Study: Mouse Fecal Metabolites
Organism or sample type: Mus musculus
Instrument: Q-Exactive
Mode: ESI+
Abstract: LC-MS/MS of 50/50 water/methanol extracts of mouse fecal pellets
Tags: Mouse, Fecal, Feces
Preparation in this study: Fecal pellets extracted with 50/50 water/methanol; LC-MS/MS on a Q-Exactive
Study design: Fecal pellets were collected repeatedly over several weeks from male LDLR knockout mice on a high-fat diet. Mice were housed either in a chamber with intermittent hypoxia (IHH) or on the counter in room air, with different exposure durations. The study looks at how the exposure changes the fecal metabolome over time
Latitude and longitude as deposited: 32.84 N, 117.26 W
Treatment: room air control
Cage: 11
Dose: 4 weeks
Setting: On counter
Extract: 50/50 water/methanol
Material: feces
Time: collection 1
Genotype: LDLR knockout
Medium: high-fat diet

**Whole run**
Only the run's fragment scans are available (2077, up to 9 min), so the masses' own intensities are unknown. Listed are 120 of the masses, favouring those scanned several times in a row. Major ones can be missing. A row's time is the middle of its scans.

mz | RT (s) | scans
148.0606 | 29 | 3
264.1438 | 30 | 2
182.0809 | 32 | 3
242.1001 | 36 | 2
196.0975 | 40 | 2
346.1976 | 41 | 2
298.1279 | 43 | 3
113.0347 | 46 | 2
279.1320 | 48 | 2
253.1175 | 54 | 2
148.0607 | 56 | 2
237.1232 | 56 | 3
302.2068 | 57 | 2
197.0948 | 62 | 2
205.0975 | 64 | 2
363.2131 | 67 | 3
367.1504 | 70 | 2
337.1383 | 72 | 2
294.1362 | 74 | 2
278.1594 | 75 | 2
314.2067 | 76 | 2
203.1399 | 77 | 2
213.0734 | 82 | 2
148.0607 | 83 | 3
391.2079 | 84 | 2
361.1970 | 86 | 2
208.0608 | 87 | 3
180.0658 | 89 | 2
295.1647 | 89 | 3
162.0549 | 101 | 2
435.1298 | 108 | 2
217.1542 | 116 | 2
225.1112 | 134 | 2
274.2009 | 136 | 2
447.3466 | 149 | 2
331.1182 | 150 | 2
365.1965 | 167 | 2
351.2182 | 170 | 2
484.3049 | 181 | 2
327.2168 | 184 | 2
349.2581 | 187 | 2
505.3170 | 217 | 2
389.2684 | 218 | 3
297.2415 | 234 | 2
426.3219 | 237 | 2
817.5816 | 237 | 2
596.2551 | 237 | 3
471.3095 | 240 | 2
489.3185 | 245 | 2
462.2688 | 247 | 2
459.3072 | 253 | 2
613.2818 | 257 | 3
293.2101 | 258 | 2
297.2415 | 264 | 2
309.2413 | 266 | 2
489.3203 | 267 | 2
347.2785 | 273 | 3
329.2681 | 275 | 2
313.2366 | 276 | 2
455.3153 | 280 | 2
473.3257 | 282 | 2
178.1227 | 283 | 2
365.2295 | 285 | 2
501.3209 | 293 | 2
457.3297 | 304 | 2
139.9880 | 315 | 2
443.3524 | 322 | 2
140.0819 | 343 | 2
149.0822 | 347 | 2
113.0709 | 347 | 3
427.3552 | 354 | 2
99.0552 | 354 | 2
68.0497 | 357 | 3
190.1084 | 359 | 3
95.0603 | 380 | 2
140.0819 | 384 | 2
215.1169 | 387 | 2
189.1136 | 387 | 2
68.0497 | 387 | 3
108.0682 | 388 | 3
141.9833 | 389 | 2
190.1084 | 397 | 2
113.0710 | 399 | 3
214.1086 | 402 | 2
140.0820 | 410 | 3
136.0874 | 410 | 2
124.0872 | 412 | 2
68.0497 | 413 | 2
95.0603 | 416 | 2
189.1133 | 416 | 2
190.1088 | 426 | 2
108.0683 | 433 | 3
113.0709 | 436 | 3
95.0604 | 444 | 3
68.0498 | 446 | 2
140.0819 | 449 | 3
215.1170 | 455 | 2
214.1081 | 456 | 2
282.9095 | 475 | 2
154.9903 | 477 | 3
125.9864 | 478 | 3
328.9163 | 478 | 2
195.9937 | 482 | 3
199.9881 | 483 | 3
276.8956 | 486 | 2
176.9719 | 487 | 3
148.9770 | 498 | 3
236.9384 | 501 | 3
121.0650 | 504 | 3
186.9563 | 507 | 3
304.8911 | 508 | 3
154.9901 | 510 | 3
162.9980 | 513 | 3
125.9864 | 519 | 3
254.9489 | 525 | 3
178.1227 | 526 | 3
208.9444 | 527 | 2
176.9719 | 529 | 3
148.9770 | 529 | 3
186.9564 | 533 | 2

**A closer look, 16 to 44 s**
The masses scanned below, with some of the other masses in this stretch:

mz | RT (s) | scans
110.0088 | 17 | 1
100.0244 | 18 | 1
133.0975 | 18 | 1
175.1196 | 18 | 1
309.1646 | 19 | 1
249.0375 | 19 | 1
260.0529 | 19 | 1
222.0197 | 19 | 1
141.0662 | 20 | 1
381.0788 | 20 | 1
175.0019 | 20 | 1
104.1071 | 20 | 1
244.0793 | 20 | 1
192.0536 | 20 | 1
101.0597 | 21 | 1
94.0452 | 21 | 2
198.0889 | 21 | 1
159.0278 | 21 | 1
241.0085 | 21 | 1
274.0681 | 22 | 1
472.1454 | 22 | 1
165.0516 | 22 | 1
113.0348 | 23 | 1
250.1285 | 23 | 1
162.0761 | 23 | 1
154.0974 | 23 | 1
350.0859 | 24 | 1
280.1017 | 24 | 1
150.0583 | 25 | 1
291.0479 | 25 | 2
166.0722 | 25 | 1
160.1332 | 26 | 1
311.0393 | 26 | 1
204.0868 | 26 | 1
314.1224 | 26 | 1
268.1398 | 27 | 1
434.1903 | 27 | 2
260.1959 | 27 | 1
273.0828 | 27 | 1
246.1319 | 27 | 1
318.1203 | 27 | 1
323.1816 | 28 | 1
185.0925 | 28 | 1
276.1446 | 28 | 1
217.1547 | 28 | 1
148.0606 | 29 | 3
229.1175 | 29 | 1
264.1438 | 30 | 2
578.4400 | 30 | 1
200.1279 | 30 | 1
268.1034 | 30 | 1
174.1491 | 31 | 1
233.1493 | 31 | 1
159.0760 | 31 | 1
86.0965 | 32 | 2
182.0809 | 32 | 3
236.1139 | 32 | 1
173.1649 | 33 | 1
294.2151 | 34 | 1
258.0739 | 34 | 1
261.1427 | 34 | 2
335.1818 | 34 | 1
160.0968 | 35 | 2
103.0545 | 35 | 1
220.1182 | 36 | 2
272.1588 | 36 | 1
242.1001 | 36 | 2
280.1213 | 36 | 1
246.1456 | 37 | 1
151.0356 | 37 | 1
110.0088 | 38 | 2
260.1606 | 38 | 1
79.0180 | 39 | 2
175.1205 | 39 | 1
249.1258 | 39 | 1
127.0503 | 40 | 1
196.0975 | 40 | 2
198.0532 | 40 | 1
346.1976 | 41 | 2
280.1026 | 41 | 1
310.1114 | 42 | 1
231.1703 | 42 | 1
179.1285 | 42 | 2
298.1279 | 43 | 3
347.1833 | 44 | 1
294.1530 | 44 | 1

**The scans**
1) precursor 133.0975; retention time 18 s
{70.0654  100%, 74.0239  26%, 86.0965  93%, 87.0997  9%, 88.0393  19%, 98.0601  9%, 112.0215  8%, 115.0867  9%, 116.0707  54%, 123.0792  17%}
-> Composition C5H13N2O2+; not identified further.
Annotated peaks:
- 116.0707 = C5H10NO2+ loss of NH3
- 115.0867 = C5H11N2O+ loss of H2O
- 98.0601 = C5H8NO+ loss of H2O + NH3
- 88.0393 = C3H6NO2+ loss of C2H7N
- 74.0239 = C2H4NO2+ loss of C3H9N
- 70.0654 = C4H8N+ loss of CH5NO2

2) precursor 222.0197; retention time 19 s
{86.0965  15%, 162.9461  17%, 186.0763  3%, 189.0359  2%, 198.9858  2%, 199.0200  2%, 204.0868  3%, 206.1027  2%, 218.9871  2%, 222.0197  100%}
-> Ion formula probably C5H13KNO4S+.
Annotated peaks:
- 222.0197 = precursor
- 162.9461 = C2H4KO4S+ loss of C3H9N
- 86.0965 = C5H12N+
Possible structures for C5H13NO4S [M+K]+ (probability):
- choline sulfate, C[N+](C)(C)CCOS(=O)(=O)[O-] 47%
- something else 53%

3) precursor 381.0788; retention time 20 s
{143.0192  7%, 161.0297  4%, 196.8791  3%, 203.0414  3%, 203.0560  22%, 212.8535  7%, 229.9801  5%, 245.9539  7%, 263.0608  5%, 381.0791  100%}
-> Unassigned.

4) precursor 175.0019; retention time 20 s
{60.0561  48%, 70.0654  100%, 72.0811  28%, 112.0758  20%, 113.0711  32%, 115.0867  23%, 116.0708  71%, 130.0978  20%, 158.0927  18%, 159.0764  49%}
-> Unassigned.

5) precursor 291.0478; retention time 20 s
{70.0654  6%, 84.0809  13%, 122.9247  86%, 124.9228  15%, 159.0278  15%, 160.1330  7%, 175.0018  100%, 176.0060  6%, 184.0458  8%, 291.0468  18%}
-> Low-mass fragments fit 84.0809 C5H10N+, 70.0654 C4H8N+.

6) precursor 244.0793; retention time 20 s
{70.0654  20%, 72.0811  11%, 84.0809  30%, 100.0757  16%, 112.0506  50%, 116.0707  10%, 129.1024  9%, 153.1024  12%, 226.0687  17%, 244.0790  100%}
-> Likely formula C8H15NO6 ([M+Na]+, ion C8H15NNaO6+). Likely class: Organooxygen compounds.
Annotated peaks:
- 244.0790 = precursor
- 226.0687 = C8H13NNaO5+ loss of H2O
- 116.0707 = C5H10NO2+
- 100.0757 = C5H10NO+
- 84.0809 = C5H10N+
- 72.0811 = C4H10N+
- 70.0654 = C4H8N+
Possible structures for C8H15NO6 [M+Na]+ (probability):
- N-acetylglucosamine, CC(=O)NC1C(O)OC(CO)C(O)C1O 25%
- CN(C=O)C1C(O)OC(CO)C(O)C1O 14%
- N-Acetyl-D-Mannosamine, CC(=O)NC(C=O)C(O)C(O)C(O)CO 9%
- something else 52%

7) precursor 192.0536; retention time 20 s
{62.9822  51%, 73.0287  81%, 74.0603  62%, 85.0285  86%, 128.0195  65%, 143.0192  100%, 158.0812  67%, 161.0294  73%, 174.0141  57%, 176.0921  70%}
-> Composition C7H11KN3O+; not identified further. Another ion of the same compound would help confirm this. Much of the strong signal is not assigned to this ion.

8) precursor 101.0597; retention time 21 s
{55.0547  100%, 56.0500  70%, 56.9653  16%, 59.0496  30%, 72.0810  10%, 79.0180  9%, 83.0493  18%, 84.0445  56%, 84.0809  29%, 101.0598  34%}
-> Precursor loses H2O to 83.0493, C2H2O to 59.0496, CH2O2 to 55.0547. Low-mass fragments fit 59.0496 C3H7O+, 56.0500 C3H6N+, 55.0547 C4H7+.

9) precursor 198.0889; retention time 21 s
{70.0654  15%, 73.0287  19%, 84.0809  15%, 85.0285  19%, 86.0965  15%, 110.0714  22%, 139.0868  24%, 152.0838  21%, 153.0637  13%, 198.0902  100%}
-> Precursor loses CH2O2 to 152.0838. Low-mass fragments fit 86.0965 C5H12N+, 85.0285 C4H5O2+, 84.0809 C5H10N+, 73.0287 C3H5O2+, 70.0654 C4H8N+. Commonly read as 86.0965 (leucine or isoleucine immonium), 84.0809 (lysine or pipecolate immonium), 70.0654 (proline immonium), though other structures fit.

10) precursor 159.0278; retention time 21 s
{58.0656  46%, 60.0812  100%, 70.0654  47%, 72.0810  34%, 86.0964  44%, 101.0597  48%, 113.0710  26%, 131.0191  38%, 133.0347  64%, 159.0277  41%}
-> Not annotated.

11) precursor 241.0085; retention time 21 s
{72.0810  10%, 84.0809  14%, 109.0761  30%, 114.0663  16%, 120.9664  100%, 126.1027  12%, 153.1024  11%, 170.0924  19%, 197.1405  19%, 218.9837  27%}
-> No confident match or formula.

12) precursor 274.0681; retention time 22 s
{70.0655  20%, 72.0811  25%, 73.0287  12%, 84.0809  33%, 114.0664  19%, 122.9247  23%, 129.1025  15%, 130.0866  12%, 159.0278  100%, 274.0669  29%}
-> Ranked ion formulas (unconfirmed): C7H17NO8P+, score 0.16. Low-mass fragments fit 84.0809 C5H10N+, 73.0287 C3H5O2+, 72.0811 C4H10N+, 70.0655 C4H8N+. Commonly read as 84.0809 (lysine or pipecolate immonium), 70.0655 (proline immonium), though other structures fit.

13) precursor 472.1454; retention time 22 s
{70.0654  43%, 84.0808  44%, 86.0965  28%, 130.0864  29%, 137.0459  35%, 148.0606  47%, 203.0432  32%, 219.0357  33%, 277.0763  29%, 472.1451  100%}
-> Likely formula C17H31N5O4S2 ([M+K]+, ion C17H31KN5O4S2+). Another ion of the same compound would help confirm this.
Annotated peaks:
- 472.1451 = precursor
- 130.0864 = C6H12NO2+
- 86.0965 = C5H12N+
- 84.0808 = C5H10N+
- 70.0654 = C4H8N+

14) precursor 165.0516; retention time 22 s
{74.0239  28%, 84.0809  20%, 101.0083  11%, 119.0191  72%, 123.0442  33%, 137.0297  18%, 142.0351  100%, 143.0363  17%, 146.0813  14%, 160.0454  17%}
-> Low-mass fragments fit 74.0239 C2H4NO2+.

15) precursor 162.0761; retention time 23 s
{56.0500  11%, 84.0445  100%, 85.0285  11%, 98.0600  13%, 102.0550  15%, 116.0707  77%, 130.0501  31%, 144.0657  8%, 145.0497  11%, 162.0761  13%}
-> Likely Glutamic acid gamma methyl ester, COC(=O)CCC(N)C(=O)O (C6H11NO4, [M+H]+). Likely class: Carboxylic acids and derivatives.
Annotated peaks:
- 162.0761 = precursor
- 145.0497 = C6H9O4+ loss of NH3
- 144.0657 = C6H10NO3+ loss of H2O
- 130.0501 = C5H8NO3+ loss of CH4O
- 116.0707 = C5H10NO2+ loss of CH2O2
- 102.0550 = C4H8NO2+ loss of C2H4O2
- 98.0600 = C5H8NO+ loss of CH2O2 + H2O
- 85.0285 = C4H5O2+ loss of C2H7NO2
- 84.0445 = C4H6NO+ loss of C2H6O3
- 56.0500 = C3H6N+
Possible structures for C6H11NO4 [M+H]+ (probability):
- Glutamic acid gamma methyl ester, COC(=O)CCC(N)C(=O)O 83%
- something else 17%

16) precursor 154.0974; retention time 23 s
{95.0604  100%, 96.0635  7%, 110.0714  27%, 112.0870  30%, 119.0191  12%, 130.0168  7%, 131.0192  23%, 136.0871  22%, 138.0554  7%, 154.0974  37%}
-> Likely N-Acetylhistamine, CC(=O)NCCc1c[nH]cn1 (C7H11N3O, [M+H]+).
Annotated peaks:
- 154.0974 = precursor
- 136.0871 = C7H10N3+ loss of H2O
- 112.0870 = C5H10N3+ loss of C2H2O
- 110.0714 = C5H8N3+ loss of C2H4O
- 95.0604 = C5H7N2+ loss of C2H5NO
Possible structures for C7H11N3O [M+H]+ (probability):
- N-Acetylhistamine, CC(=O)NCCc1c[nH]cn1 70%
- something else 30%

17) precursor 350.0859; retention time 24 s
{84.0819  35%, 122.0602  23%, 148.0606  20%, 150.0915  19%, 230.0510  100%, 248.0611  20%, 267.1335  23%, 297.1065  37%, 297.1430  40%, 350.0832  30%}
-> Low-mass fragments fit 84.0819 C5H10N+. Commonly read as 84.0819 (lysine or pipecolate immonium), though other structures fit.

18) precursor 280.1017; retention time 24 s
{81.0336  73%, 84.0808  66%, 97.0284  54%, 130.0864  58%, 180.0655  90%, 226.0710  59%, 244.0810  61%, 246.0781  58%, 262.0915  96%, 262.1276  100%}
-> Likely formula C10H17NO8 ([M+H]+, ion C10H18NO8+). This scan alone may not settle the call.
Annotated peaks:
- 262.0915 = C10H16NO7+ loss of H2O
- 244.0810 = C10H14NO6+ loss of 2 H2O
- 226.0710 = C10H12NO5+ loss of 3 H2O
- 180.0655 = C9H10NO3+
- 130.0864 = C6H12NO2+
- 97.0284 = C5H5O2+
- 84.0808 = C5H10N+
- 81.0336 = C5H5O+
Possible structures for C10H17NO8 [M+H]+ (probability):
- O=C(O)CCC(NCC1(O)OCC(O)C1O)C(=O)O (in silico) 7%
- O=C(O)CCC(NCC(=O)C(O)C(O)CO)C(=O)O (in silico) 4%
- NC(CCC(=O)O)C(=O)OCC1OC(O)C(O)C1O 3%
- something else 86%

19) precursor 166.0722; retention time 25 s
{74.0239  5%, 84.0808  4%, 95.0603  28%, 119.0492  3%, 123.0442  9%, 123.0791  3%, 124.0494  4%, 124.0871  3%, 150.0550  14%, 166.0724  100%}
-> Likely formula C6H7N5O ([M+H]+, ion C6H8N5O+).
Annotated peaks:
- 166.0724 = precursor
- 95.0603 = C5H7N2+ loss of CHN3O

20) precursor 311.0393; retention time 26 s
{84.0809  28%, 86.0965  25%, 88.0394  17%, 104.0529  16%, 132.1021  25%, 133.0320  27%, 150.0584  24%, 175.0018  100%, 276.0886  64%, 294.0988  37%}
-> Low-mass fragments fit 88.0394 C3H6NO2+, 86.0965 C5H12N+, 84.0809 C5H10N+. Commonly read as 86.0965 (leucine or isoleucine immonium), 84.0809 (lysine or pipecolate immonium), though other structures fit.

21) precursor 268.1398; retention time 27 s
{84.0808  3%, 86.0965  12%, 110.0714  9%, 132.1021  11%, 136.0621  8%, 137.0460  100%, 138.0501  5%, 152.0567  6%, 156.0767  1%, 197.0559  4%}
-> Ion formula probably C10H22NO7+. Another ion of the same compound would help confirm this.
Annotated peaks:
- 152.0567 = C4H10NO5+
- 132.1021 = C6H14NO2+
- 86.0965 = C5H12N+

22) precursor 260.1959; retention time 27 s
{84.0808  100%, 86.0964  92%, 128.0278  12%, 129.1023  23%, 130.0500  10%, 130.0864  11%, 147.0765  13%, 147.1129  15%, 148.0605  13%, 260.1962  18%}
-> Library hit: Lysyl-Isoleucine; C12H25N3O3; [M+H]+; CCC(C)C(NC(=O)C(N)CCCCN)C(=O)O. Isomers are not excluded. Class: Carboxylic acids and derivatives.
Annotated peaks:
- 260.1962 = precursor
- 147.1129 = C6H15N2O2+
- 147.0765 = C5H11N2O3+
- 130.0864 = C6H12NO2+
- 130.0500 = C5H8NO3+
- 129.1023 = C6H13N2O+
- 86.0964 = C5H12N+
- 84.0808 = C5H10N+

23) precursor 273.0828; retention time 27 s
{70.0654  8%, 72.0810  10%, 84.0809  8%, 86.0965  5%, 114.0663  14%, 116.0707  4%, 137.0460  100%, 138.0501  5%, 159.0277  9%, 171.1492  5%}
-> Ion formula probably C10H9N8O2+. This scan alone may not settle the call.
Annotated peaks:
- 137.0460 = C5H5N4O+

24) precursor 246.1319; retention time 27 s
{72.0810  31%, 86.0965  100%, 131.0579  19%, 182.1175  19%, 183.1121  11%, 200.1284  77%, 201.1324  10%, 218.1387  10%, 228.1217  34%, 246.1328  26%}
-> Likely formula C11H19NO5 ([M+H]+, ion C11H20NO5+). Likely class: Carboxylic acids and derivatives.
Annotated peaks:
- 246.1328 = precursor
- 228.1217 = C11H18NO4+ loss of H2O
- 218.1387 = C10H20NO4+ loss of CO
- 200.1284 = C10H18NO3+ loss of CH2O2
- 182.1175 = C10H16NO2+ loss of CH2O2 + H2O
- 86.0965 = C5H12N+
- 72.0810 = C4H10N+

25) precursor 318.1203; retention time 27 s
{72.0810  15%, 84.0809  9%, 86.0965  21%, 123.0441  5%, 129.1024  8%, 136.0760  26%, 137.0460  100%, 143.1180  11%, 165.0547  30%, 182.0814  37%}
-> Low-mass fragments fit 86.0965 C5H12N+, 84.0809 C5H10N+, 72.0810 C4H10N+. Commonly read as 86.0965 (leucine or isoleucine immonium), though other structures fit.

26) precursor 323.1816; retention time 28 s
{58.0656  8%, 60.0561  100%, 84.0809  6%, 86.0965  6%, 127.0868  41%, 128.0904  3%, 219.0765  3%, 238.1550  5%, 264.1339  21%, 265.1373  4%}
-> Ion formula probably C14H23N6O3+.
Annotated peaks:
- 264.1339 = C13H18N3O3+ loss of CH5N3
- 238.1550 = C12H20N3O2+ loss of C2H3N3O
- 127.0868 = C6H11N2O+
- 86.0965 = C5H12N+
- 84.0809 = C5H10N+
- 58.0656 = C3H8N+

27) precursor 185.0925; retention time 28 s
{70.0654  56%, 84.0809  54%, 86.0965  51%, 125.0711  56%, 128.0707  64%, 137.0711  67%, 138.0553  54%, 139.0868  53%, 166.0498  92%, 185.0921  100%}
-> Ion formula probably C8H13N2O3+.
Annotated peaks:
- 185.0921 = precursor
- 139.0868 = C7H11N2O+ loss of CH2O2
- 138.0553 = C7H8NO2+ loss of CH5NO
- 137.0711 = C7H9N2O+ loss of CH4O2
- 128.0707 = C6H10NO2+ loss of C2H3NO
- 125.0711 = C6H9N2O+ loss of C2H4O2
- 86.0965 = C5H12N+ loss of C3HNO3
- 84.0809 = C5H10N+
- 70.0654 = C4H8N+

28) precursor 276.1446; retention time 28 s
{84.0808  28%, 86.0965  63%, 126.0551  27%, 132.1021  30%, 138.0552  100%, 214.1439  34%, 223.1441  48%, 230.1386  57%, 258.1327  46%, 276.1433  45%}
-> Ion formula probably C12H22NO6+. This scan alone may not settle the call.
Annotated peaks:
- 276.1433 = precursor
- 258.1327 = C12H20NO5+ loss of H2O
- 230.1386 = C11H20NO4+ loss of CH2O2
- 214.1439 = C11H20NO3+ loss of CH2O3
- 138.0552 = C7H8NO2+
- 132.1021 = C6H14NO2+
- 126.0551 = C6H8NO2+
- 86.0965 = C5H12N+
- 84.0808 = C5H10N+

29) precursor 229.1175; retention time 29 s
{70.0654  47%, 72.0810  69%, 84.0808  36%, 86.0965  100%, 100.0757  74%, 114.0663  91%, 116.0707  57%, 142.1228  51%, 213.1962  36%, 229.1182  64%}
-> Composition C10H17N2O4+; not identified further. Likely class: Carboxylic acids and derivatives.
Annotated peaks:
- 229.1182 = precursor
- 142.1228 = C8H16NO+ loss of C2HNO3
- 116.0707 = C5H10NO2+
- 100.0757 = C5H10NO+
- 86.0965 = C5H12N+
- 84.0808 = C5H10N+
- 72.0810 = C4H10N+
- 70.0654 = C4H8N+

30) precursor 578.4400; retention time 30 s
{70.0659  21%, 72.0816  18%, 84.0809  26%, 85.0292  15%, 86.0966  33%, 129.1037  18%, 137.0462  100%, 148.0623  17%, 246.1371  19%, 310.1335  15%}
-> Low-mass fragments fit 86.0966 C5H12N+, 85.0292 C4H5O2+, 84.0809 C5H10N+, 72.0816 C4H10N+, 70.0659 C4H8N+. Commonly read as 86.0966 (leucine or isoleucine immonium), 84.0809 (lysine or pipecolate immonium), 70.0659 (proline immonium), though other structures fit.

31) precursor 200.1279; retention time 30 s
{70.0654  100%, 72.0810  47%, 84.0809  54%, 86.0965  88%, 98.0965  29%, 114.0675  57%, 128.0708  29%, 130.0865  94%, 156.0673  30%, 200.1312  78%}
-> Ranked ion formulas (unconfirmed): C10H18NO3+, score 0.35. Low-mass fragments fit 98.0965 C6H12N+, 86.0965 C5H12N+, 84.0809 C5H10N+, 72.0810 C4H10N+, 70.0654 C4H8N+. Commonly read as 86.0965 (leucine or isoleucine immonium), 84.0809 (lysine or pipecolate immonium), 70.0654 (proline immonium), though other structures fit.

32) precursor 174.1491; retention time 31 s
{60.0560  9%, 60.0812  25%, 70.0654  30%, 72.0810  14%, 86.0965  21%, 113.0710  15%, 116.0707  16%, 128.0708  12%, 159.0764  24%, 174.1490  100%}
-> Composition C9H20NO2+; not identified further.
Annotated peaks:
- 174.1490 = precursor
- 116.0707 = C5H10NO2+ loss of C4H10
- 86.0965 = C5H12N+ loss of C4H8O2
- 72.0810 = C4H10N+
- 70.0654 = C4H8N+
- 60.0812 = C3H10N+

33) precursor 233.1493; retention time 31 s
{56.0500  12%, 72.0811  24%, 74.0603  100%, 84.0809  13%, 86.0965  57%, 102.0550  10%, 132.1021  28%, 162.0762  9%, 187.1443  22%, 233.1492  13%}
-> Likely formula C10H20N2O4 ([M+H]+, ion C10H21N2O4+). Likely class: Carboxylic acids and derivatives.
Annotated peaks:
- 233.1492 = precursor
- 187.1443 = C9H19N2O2+ loss of CH2O2
- 162.0762 = C6H12NO4+ loss of C4H9N
- 132.1021 = C6H14NO2+
- 102.0550 = C4H8NO2+
- 86.0965 = C5H12N+
- 84.0809 = C5H10N+
- 74.0603 = C3H8NO+
- 72.0811 = C4H10N+
- 56.0500 = C3H6N+
Possible structures for C10H20N2O4 [M+H]+ (probability):
- Threonylleucine, CC(C)CC(NC(=O)C(N)C(C)O)C(=O)O 7%
- Thr-Ile, CCC(C)C(NC(=O)C(N)C(C)O)C(=O)O 6%
- something else 87%

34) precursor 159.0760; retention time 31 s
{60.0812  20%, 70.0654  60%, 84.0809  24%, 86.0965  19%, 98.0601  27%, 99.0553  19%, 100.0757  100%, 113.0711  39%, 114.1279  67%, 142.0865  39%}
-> Likely formula C6H10N2O3 ([M+H]+, ion C6H11N2O3+).
Annotated peaks:
- 113.0711 = C5H9N2O+ loss of CH2O2
- 100.0757 = C5H10NO+ loss of CHNO2
- 99.0553 = C4H7N2O+ loss of C2H4O2
- 98.0601 = C5H8NO+ loss of CH3NO2
- 84.0809 = C5H10N+ loss of CHNO3
- 70.0654 = C4H8N+ loss of C2H3NO3
- 60.0812 = C3H10N+ loss of C3HNO3
Possible structures for C6H10N2O3 [M+H]+ (probability):
- 6-methyl-2-oxo-1,3-diazinane-4-carboxylic acid, CC1CC(C(=O)O)NC(=O)N1 7%
- 2-(5-methyl-2-oxoimidazolidin-4-yl)acetic acid, CC1NC(=O)NC1CC(=O)O 3%
- CC(=N)C(=O)NC(C)C(=O)O (in silico) 3%
- something else 87%

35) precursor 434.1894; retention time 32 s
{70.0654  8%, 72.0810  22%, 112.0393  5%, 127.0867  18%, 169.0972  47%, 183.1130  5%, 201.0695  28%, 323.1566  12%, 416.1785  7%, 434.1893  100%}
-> Elutes with scan 13, and the two masses fit one molecule, C17H31N5O4S2, as [M+K]+ there and [M+H]+ here. The ion is then C17H32N5O4S2+.
Annotated peaks:
- 434.1893 = precursor
- 416.1785 = C17H30N5O3S2+ loss of H2O
- 183.1130 = C9H15N2O2+
- 169.0972 = C8H13N2O2+
- 127.0867 = C6H11N2O+
- 112.0393 = C5H6NO2+
- 72.0810 = C4H10N+
- 70.0654 = C4H8N+

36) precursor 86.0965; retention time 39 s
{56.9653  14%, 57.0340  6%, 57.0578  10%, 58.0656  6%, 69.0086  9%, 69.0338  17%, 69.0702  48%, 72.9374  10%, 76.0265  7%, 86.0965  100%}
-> Likely formula C5H11N ([M+H]+, ion C5H12N+).
Annotated peaks:
- 86.0965 = precursor
- 69.0702 = C5H9+ loss of NH3
- 58.0656 = C3H8N+ loss of C2H4
Possible structures for C5H11N [M+H]+ (probability):
- Piperidine, C1CCNCC1 8%
- pentan-2-imine, CCCC(C)=N 4%
- 2-Methylpyrrolidine, CC1CCCN1 3%
- something else 85%

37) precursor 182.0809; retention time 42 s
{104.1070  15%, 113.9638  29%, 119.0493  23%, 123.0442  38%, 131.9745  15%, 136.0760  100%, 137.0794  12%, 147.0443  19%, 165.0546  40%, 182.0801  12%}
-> Tentative: Tyrosine (C9H11NO3, [M+H]+), NC(Cc1ccc(O)cc1)C(=O)O, or a close isomer.
Annotated peaks:
- 182.0801 = precursor
- 165.0546 = C9H9O3+ loss of NH3
- 147.0443 = C9H7O2+ loss of H2O + NH3
- 136.0760 = C8H10NO+ loss of CH2O2
- 123.0442 = C7H7O2+ loss of C2H5NO
- 119.0493 = C8H7O+ loss of CH5NO2

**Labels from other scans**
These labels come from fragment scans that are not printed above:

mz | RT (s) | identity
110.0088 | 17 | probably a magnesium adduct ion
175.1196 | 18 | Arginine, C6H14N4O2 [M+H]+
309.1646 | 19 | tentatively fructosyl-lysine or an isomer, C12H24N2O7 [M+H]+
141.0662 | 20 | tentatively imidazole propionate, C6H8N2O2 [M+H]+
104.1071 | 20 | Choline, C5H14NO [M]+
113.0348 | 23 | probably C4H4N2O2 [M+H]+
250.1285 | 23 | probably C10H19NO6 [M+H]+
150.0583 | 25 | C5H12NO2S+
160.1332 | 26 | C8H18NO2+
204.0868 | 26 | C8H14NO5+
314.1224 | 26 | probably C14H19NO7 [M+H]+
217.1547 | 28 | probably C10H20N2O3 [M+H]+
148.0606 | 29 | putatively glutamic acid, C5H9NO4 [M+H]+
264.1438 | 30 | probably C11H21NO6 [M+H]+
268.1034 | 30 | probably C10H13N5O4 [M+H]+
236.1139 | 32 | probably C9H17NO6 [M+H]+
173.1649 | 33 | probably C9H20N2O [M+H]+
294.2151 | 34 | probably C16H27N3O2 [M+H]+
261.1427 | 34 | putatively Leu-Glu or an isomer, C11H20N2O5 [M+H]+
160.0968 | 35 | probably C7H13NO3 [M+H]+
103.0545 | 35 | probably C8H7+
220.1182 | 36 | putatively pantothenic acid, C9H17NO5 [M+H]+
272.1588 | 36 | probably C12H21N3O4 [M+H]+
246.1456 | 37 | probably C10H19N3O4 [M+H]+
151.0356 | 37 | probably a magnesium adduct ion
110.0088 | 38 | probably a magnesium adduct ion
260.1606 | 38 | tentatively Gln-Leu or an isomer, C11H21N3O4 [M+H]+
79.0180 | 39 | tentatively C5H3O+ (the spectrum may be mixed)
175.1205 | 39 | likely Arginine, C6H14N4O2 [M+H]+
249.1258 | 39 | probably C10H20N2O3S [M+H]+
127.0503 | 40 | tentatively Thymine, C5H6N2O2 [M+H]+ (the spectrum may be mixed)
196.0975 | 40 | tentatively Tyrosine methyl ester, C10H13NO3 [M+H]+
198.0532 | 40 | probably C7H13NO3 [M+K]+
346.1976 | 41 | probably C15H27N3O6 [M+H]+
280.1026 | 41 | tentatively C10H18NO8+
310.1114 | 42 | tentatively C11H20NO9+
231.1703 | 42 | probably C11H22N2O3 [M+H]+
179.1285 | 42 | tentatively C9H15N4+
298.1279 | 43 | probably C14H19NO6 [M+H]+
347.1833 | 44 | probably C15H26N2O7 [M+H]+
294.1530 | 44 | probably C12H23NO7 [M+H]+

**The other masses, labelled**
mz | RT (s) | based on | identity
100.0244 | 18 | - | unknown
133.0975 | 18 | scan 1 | C5H13N2O2+
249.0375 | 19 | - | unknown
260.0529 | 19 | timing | probably [M+K]+ of the molecule that gives 244.0793 (C8H15NO6)
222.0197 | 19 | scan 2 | tentatively C5H13KNO4S+
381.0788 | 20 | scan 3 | unknown
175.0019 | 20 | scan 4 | unknown
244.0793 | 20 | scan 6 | probably C8H15NO6 [M+Na]+
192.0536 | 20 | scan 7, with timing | probably [M+K]+ of the molecule that gives 154.0974 (likely N-Acetylhistamine)
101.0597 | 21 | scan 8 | unknown
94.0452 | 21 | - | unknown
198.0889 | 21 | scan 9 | unknown
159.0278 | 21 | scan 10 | unknown
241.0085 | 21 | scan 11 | unknown
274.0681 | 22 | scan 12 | unknown
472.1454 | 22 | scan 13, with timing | probably [M+K]+ of the molecule that gives 434.1903 (C17H31N5O4S2)
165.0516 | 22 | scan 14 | unknown
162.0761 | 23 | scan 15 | likely Glutamic acid gamma methyl ester, C6H11NO4 [M+H]+
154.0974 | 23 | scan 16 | likely N-Acetylhistamine, C7H11N3O [M+H]+
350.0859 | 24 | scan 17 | unknown
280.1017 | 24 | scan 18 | probably C10H17NO8 [M+H]+
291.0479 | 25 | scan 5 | unknown
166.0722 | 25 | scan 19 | probably C6H7N5O [M+H]+
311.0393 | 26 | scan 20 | unknown
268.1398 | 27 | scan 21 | tentatively C10H22NO7+
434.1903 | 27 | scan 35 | probably C17H31N5O4S2 [M+H]+
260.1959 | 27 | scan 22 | putatively Lysyl-Isoleucine or an isomer, C12H25N3O3 [M+H]+
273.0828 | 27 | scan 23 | tentatively C10H9N8O2+
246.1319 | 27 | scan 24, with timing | probably [M+H-H2O]+ of the molecule that gives 264.1438 (C11H21NO6)
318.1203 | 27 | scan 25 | unknown
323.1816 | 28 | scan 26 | tentatively C14H23N6O3+
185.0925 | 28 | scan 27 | tentatively C8H13N2O3+
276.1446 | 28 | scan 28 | tentatively C12H22NO6+
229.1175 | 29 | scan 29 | C10H17N2O4+
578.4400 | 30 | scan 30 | unknown
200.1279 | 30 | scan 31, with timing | probably [M+H-NH3]+ of the molecule that gives 217.1547 (C10H20N2O3)
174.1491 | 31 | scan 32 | C9H20NO2+
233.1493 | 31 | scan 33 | probably C10H20N2O4 [M+H]+
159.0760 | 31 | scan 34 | probably C6H10N2O3 [M+H]+
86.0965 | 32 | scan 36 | probably C5H11N [M+H]+
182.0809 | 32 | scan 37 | tentatively Tyrosine or an isomer, C9H11NO3 [M+H]+
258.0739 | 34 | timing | probably [M+K]+ of the molecule that gives 220.1182 (putatively pantothenic acid)
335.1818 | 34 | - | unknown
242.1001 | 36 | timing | probably [M+Na]+ of the molecule that gives 220.1182 (putatively pantothenic acid)
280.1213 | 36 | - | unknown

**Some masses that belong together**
- At 20 s, 2 masses probably come from one molecule, C8H15NO6: 244.0793 [M+Na]+ and 260.0529 [M+K]+.
- At 23 s, 2 masses probably come from one molecule, likely N-Acetylhistamine (C7H11N3O): 154.0974 [M+H]+ and 192.0536 [M+K]+.
- At 27 s, 2 masses probably come from one molecule, C17H31N5O4S2: 434.1903 [M+H]+ and 472.1454 [M+K]+.
- At 28 s, 2 masses probably come from one molecule, C10H20N2O3: 217.1547 [M+H]+ and 200.1279 [M+H-NH3]+.
- At 30 s, 2 masses probably come from one molecule, C11H21NO6: 264.1438 [M+H]+ and 246.1319 [M+H-H2O]+.
- At 36 s, 3 masses probably come from one molecule, putatively pantothenic acid (C9H17NO5): 220.1182 [M+H]+, 242.1001 [M+Na]+ and 258.0739 [M+K]+.